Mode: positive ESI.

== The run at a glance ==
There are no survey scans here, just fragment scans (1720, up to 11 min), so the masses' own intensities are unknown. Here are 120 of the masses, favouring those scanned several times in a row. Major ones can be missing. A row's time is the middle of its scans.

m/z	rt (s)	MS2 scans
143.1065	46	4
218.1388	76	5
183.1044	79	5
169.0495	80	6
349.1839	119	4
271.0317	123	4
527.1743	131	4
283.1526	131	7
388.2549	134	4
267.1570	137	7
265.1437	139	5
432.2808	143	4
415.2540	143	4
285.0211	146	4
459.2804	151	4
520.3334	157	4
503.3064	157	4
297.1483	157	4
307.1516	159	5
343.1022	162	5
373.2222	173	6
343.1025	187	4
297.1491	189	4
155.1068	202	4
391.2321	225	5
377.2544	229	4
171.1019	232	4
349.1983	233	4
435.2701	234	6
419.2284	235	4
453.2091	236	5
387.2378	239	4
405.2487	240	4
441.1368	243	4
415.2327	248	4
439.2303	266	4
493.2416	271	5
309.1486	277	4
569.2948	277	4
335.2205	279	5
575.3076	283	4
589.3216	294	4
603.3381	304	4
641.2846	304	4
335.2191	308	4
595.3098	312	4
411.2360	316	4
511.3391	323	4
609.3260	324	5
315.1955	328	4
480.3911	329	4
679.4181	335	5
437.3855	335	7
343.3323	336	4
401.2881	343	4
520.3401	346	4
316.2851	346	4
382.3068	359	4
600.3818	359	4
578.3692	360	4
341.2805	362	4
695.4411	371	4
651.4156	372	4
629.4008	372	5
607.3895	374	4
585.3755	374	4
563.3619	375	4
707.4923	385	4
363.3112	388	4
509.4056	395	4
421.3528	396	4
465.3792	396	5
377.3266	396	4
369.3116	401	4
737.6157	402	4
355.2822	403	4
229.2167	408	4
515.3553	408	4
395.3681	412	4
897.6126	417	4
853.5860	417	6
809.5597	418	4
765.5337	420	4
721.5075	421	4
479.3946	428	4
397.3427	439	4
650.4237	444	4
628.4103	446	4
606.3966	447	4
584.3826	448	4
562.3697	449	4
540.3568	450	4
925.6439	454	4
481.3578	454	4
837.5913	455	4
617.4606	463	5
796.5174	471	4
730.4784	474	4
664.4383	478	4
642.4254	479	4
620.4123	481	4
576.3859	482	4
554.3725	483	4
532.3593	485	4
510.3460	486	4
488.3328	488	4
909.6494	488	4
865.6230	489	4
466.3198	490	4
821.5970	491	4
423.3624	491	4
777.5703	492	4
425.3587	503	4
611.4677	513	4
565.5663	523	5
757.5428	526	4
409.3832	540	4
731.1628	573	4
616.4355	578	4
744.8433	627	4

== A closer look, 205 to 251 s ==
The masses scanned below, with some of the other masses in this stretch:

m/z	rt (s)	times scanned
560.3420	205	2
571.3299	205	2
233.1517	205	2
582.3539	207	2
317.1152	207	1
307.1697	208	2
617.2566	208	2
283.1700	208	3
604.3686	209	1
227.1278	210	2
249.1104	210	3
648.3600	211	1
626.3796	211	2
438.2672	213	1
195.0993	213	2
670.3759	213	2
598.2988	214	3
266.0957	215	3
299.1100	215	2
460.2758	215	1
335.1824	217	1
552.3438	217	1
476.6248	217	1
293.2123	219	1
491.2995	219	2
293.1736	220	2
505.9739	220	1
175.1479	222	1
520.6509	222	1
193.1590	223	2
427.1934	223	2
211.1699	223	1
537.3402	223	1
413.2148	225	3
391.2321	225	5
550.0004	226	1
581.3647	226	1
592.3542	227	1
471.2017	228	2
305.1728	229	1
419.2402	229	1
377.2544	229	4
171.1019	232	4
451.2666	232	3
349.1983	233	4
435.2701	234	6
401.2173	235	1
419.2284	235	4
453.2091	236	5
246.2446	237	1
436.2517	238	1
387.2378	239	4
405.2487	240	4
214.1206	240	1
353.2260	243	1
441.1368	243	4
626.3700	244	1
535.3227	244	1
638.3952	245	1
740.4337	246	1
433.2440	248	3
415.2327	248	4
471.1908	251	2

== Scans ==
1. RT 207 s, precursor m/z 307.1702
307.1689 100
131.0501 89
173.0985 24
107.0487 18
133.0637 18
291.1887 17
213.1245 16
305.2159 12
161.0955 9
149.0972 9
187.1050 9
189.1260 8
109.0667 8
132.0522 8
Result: Ion formula C21H23O2+; adduct and structure open. Possibly formed in the source. (p = 0.91).
Assigned peaks: m/z 107.0487 C7H7O+; m/z 131.0501 C9H7O+; m/z 161.0955 C11H13O+; m/z 307.1689 precursor

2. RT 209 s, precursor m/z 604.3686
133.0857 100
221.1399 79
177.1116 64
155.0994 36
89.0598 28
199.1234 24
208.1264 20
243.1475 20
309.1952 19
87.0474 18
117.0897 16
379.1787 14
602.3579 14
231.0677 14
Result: Ion formula C30H54NO11+; adduct and structure open. A better scan would help confirm this.

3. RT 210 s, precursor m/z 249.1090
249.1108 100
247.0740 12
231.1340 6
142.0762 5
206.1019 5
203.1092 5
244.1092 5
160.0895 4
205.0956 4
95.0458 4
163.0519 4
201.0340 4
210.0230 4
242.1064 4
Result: Best ion formula, uncertain: C12H18NaO4+. A better scan would help confirm this.

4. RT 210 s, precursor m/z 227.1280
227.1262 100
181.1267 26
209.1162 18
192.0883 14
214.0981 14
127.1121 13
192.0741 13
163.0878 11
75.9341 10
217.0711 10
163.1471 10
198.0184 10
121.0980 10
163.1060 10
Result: By mass alone: 127.1121 C8H15O+.

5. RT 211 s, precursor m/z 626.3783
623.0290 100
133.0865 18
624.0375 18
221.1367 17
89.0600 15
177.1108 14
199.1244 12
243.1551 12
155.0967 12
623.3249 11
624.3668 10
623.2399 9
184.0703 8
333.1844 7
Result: By mass alone: 133.0865 C6H13O3+, 89.0600 C4H9O2+. Often a marker: 133.0865 (polyethylene glycol unit), 89.0600 (polyethylene glycol unit); isomers are possible.

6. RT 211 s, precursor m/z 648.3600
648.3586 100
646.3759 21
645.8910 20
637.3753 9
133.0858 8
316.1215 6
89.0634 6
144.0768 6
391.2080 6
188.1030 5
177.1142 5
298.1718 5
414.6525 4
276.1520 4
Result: By mass alone: 144.0768 C5H10N3O2+, 133.0858 C6H13O3+. Often a marker: 133.0858 (polyethylene glycol unit); isomers are possible.

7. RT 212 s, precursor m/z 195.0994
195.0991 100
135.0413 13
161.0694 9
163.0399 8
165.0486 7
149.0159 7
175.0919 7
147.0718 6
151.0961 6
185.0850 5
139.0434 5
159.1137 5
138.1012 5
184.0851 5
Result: Best ion formula, uncertain: C9H16NaO3+. A better scan would help confirm this.

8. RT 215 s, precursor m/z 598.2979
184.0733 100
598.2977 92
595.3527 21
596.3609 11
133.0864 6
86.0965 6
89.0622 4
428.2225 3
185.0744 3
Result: By mass alone: 133.0864 C6H13O3+, 86.0965 C5H12N+.

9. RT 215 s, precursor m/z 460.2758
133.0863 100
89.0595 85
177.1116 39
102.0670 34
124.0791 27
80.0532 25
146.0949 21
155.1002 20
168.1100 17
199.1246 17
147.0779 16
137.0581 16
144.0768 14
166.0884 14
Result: By mass alone: 144.0768 C5H10N3O2+, 133.0863 C6H13O3+, 89.0595 C4H9O2+. Often a marker: 133.0863 (polyethylene glycol unit), 89.0595 (polyethylene glycol unit); isomers are possible.

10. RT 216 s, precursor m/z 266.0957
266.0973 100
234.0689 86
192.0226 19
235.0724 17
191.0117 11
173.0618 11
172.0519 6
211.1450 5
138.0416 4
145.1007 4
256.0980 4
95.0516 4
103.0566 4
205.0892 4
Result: Ion formula C12H16N3O2S+; adduct and structure open. (p = 0.99).
Assigned peaks: m/z 145.1007 C11H13+; m/z 192.0226 C8H6N3OS+; m/z 234.0689 C11H12N3OS+; m/z 266.0973 precursor

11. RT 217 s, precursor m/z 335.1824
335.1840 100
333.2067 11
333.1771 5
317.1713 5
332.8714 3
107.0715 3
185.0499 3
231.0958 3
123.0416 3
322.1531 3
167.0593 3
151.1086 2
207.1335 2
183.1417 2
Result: Best ion formula, uncertain: C17H28NaO5+. A better scan would help confirm this.

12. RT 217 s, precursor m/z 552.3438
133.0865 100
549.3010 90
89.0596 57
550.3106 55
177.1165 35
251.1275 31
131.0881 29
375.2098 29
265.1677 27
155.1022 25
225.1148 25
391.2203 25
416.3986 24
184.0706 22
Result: By mass alone: 133.0865 C6H13O3+, 89.0596 C4H9O2+. Often a marker: 133.0865 (polyethylene glycol unit), 89.0596 (polyethylene glycol unit); isomers are possible.

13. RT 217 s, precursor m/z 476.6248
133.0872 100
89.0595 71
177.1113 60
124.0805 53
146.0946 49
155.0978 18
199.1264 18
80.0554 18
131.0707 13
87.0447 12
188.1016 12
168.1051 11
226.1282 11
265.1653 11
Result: By mass alone: 131.0707 C6H11O3+, 89.0595 C4H9O2+, 87.0447 C4H7O2+. Often a marker: 89.0595 (polyethylene glycol unit); isomers are possible.

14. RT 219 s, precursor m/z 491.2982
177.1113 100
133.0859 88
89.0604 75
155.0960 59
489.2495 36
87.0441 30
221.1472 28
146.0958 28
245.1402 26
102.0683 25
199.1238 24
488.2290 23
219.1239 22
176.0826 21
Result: Best ion formula, uncertain: C26H44NaO7+.

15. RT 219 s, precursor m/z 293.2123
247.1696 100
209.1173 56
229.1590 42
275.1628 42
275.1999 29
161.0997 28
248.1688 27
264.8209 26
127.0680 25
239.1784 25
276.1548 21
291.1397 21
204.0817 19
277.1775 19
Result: Best ion formula, uncertain: C18H29O3+. A better scan would help confirm this.

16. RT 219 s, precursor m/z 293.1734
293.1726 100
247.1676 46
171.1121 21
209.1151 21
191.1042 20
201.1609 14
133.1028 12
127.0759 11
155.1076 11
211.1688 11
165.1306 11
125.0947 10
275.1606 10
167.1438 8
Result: Neutral losses: CH2O2 to 247.1676. By mass alone: 167.1438 C11H19O+, 127.0759 C7H11O2+.

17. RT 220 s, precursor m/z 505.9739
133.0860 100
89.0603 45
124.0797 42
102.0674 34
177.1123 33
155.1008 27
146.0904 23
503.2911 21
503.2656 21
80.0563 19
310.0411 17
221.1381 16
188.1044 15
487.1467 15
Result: Best ion formula, uncertain: C9H16N3NaO14P3+.

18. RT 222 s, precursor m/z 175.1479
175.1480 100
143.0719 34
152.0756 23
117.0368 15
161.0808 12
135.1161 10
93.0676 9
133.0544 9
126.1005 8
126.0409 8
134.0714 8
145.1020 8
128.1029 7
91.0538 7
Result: Ion formula C13H19+; adduct and structure open. A better scan would help confirm this.

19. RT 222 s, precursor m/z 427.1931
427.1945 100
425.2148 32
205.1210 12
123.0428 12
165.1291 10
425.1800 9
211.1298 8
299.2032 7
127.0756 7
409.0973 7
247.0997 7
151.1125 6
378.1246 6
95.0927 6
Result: Best ion formula, uncertain: C19H32NaO9+. Another ion of the same compound would help confirm this.

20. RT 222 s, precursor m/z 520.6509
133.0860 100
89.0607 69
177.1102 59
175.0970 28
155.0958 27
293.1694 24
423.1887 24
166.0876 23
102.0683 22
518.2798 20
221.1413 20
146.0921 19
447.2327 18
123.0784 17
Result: By mass alone: 146.0921 C5H12N3O2+, 133.0860 C6H13O3+. Often a marker: 133.0860 (polyethylene glycol unit); isomers are possible.

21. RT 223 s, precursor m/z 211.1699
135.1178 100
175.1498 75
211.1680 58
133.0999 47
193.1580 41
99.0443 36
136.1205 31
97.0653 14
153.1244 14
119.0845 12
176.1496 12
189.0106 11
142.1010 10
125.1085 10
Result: Best ion formula, uncertain: C13H23O2+.

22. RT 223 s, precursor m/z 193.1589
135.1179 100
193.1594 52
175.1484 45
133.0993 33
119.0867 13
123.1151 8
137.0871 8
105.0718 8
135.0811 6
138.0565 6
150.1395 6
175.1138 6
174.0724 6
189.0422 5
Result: Ion formula C13H21O+; adduct and structure open. A better scan would help confirm this.

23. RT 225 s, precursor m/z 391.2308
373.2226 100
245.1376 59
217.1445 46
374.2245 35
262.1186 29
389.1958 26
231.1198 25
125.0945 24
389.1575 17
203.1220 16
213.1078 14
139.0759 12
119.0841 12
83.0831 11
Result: Best ion formula, uncertain: C20H33F2O5+. A better scan would help confirm this.

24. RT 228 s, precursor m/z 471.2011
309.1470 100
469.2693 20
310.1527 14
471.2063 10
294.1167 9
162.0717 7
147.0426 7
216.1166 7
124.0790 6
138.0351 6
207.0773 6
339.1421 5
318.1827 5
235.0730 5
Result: Ion formula C26H31O8+; adduct and structure open. A better scan would help confirm this.

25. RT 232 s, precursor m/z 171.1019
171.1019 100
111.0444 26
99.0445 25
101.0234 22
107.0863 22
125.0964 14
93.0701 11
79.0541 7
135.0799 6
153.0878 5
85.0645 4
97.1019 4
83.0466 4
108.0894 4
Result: Ion formula C9H15O3+; adduct and structure open. (p = 1.00).
Assigned peaks: m/z 79.0541 C6H7+; m/z 85.0645 C5H9O+; m/z 93.0701 C7H9+; m/z 97.1019 C7H13+; m/z 99.0445 C5H7O2+; m/z 101.0234 C4H5O3+; m/z 107.0863 C8H11+; m/z 111.0444 C6H7O2+; m/z 125.0964 C8H13O+; m/z 135.0799 C9H11O+; m/z 171.1019 precursor

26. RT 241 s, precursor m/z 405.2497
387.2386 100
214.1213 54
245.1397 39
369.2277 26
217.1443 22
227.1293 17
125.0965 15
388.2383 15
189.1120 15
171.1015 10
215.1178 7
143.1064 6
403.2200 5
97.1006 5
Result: Ion formula C20H37O8+; adduct and structure open. (p = 1.00). Class: Fatty Acyls.
Assigned peaks: m/z 97.1006 C7H13+; m/z 125.0965 C8H13O+; m/z 143.1064 C8H15O2+; m/z 171.1015 C9H15O3+; m/z 189.1120 C9H17O4+; m/z 217.1443 C11H21O4+; m/z 369.2277 C20H33O6+; m/z 387.2386 C20H35O7+

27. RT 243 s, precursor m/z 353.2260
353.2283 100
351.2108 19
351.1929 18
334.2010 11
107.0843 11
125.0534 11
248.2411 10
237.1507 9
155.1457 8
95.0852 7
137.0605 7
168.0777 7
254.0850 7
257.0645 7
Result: By mass alone: 137.0605 C8H9O2+, 95.0852 C7H11+.

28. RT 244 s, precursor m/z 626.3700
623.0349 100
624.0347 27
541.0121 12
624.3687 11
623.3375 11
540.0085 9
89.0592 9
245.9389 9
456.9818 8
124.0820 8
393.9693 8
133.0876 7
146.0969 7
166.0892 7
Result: By mass alone: 146.0969 C10H12N+, 89.0592 C4H9O2+.

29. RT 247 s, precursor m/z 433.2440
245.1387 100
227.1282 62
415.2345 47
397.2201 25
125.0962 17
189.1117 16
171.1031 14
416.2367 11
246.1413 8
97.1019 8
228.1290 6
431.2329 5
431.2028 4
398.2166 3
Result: Best ion formula, uncertain: C21H37O9+.
Assigned peaks: m/z 97.1019 C7H13+; m/z 125.0962 C8H13O+; m/z 189.1117 C9H17O4+; m/z 227.1282 C12H19O4+; m/z 245.1387 C12H21O5+; m/z 415.2345 C21H35O8+

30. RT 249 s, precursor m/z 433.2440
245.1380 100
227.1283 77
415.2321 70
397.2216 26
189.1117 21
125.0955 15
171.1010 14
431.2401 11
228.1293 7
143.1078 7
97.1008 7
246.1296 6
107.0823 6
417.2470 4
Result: Best ion formula, uncertain: C21H37O9+.
Assigned peaks: m/z 97.1008 C7H13+; m/z 125.0955 C8H13O+; m/z 171.1010 C9H15O3+; m/z 189.1117 C9H17O4+; m/z 227.1283 C12H19O4+; m/z 245.1380 C12H21O5+; m/z 397.2216 C21H33O7+; m/z 415.2321 C21H35O8+

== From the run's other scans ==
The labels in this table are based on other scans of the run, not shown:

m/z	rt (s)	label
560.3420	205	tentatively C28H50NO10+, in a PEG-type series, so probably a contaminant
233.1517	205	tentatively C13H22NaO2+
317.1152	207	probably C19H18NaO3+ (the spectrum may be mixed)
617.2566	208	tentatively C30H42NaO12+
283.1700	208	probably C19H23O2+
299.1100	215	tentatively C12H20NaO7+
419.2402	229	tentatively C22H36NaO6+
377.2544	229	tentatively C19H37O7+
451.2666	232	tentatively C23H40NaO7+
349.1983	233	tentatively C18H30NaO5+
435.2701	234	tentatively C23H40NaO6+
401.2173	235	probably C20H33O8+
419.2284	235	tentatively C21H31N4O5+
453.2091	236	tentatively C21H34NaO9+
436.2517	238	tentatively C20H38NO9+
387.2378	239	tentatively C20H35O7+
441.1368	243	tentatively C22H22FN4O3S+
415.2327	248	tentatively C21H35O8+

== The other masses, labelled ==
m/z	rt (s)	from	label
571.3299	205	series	probably a PEG-type polymer or detergent, one of a series with steps of C2H4O
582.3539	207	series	probably a PEG-type polymer or detergent, one of a series with steps of C2H4O
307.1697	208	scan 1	probably C21H23O2+
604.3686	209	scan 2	probably C30H54NO11+, in a PEG-type series, so probably a contaminant
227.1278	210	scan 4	unassigned
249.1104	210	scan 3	tentatively C12H18NaO4+
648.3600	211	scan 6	unassigned
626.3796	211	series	probably a PEG-type polymer or detergent, one of a series with steps of C2H4O
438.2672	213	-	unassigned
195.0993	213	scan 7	tentatively C9H16NaO3+
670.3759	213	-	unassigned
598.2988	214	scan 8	unassigned
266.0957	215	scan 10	C12H16N3O2S+
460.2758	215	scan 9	unassigned
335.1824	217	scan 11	tentatively C17H28NaO5+
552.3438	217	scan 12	unassigned
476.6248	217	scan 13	unassigned
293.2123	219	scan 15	tentatively C18H29O3+
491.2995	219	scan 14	tentatively C26H44NaO7+
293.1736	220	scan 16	unassigned
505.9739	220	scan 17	tentatively C9H16N3NaO14P3+
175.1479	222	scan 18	probably C13H19+
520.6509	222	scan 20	unassigned
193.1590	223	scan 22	probably C13H21O+
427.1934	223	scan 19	tentatively C19H32NaO9+
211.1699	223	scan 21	tentatively C13H23O2+
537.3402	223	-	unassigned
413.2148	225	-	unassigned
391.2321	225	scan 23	tentatively C20H33F2O5+
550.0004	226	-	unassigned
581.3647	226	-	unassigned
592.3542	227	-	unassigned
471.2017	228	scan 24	probably C26H31O8+
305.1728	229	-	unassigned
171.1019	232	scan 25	C9H15O3+
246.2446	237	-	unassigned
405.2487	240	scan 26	C20H37O8+
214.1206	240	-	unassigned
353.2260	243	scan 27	unassigned
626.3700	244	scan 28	unassigned
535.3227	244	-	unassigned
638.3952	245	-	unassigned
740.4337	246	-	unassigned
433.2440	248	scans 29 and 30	tentatively C21H37O9+
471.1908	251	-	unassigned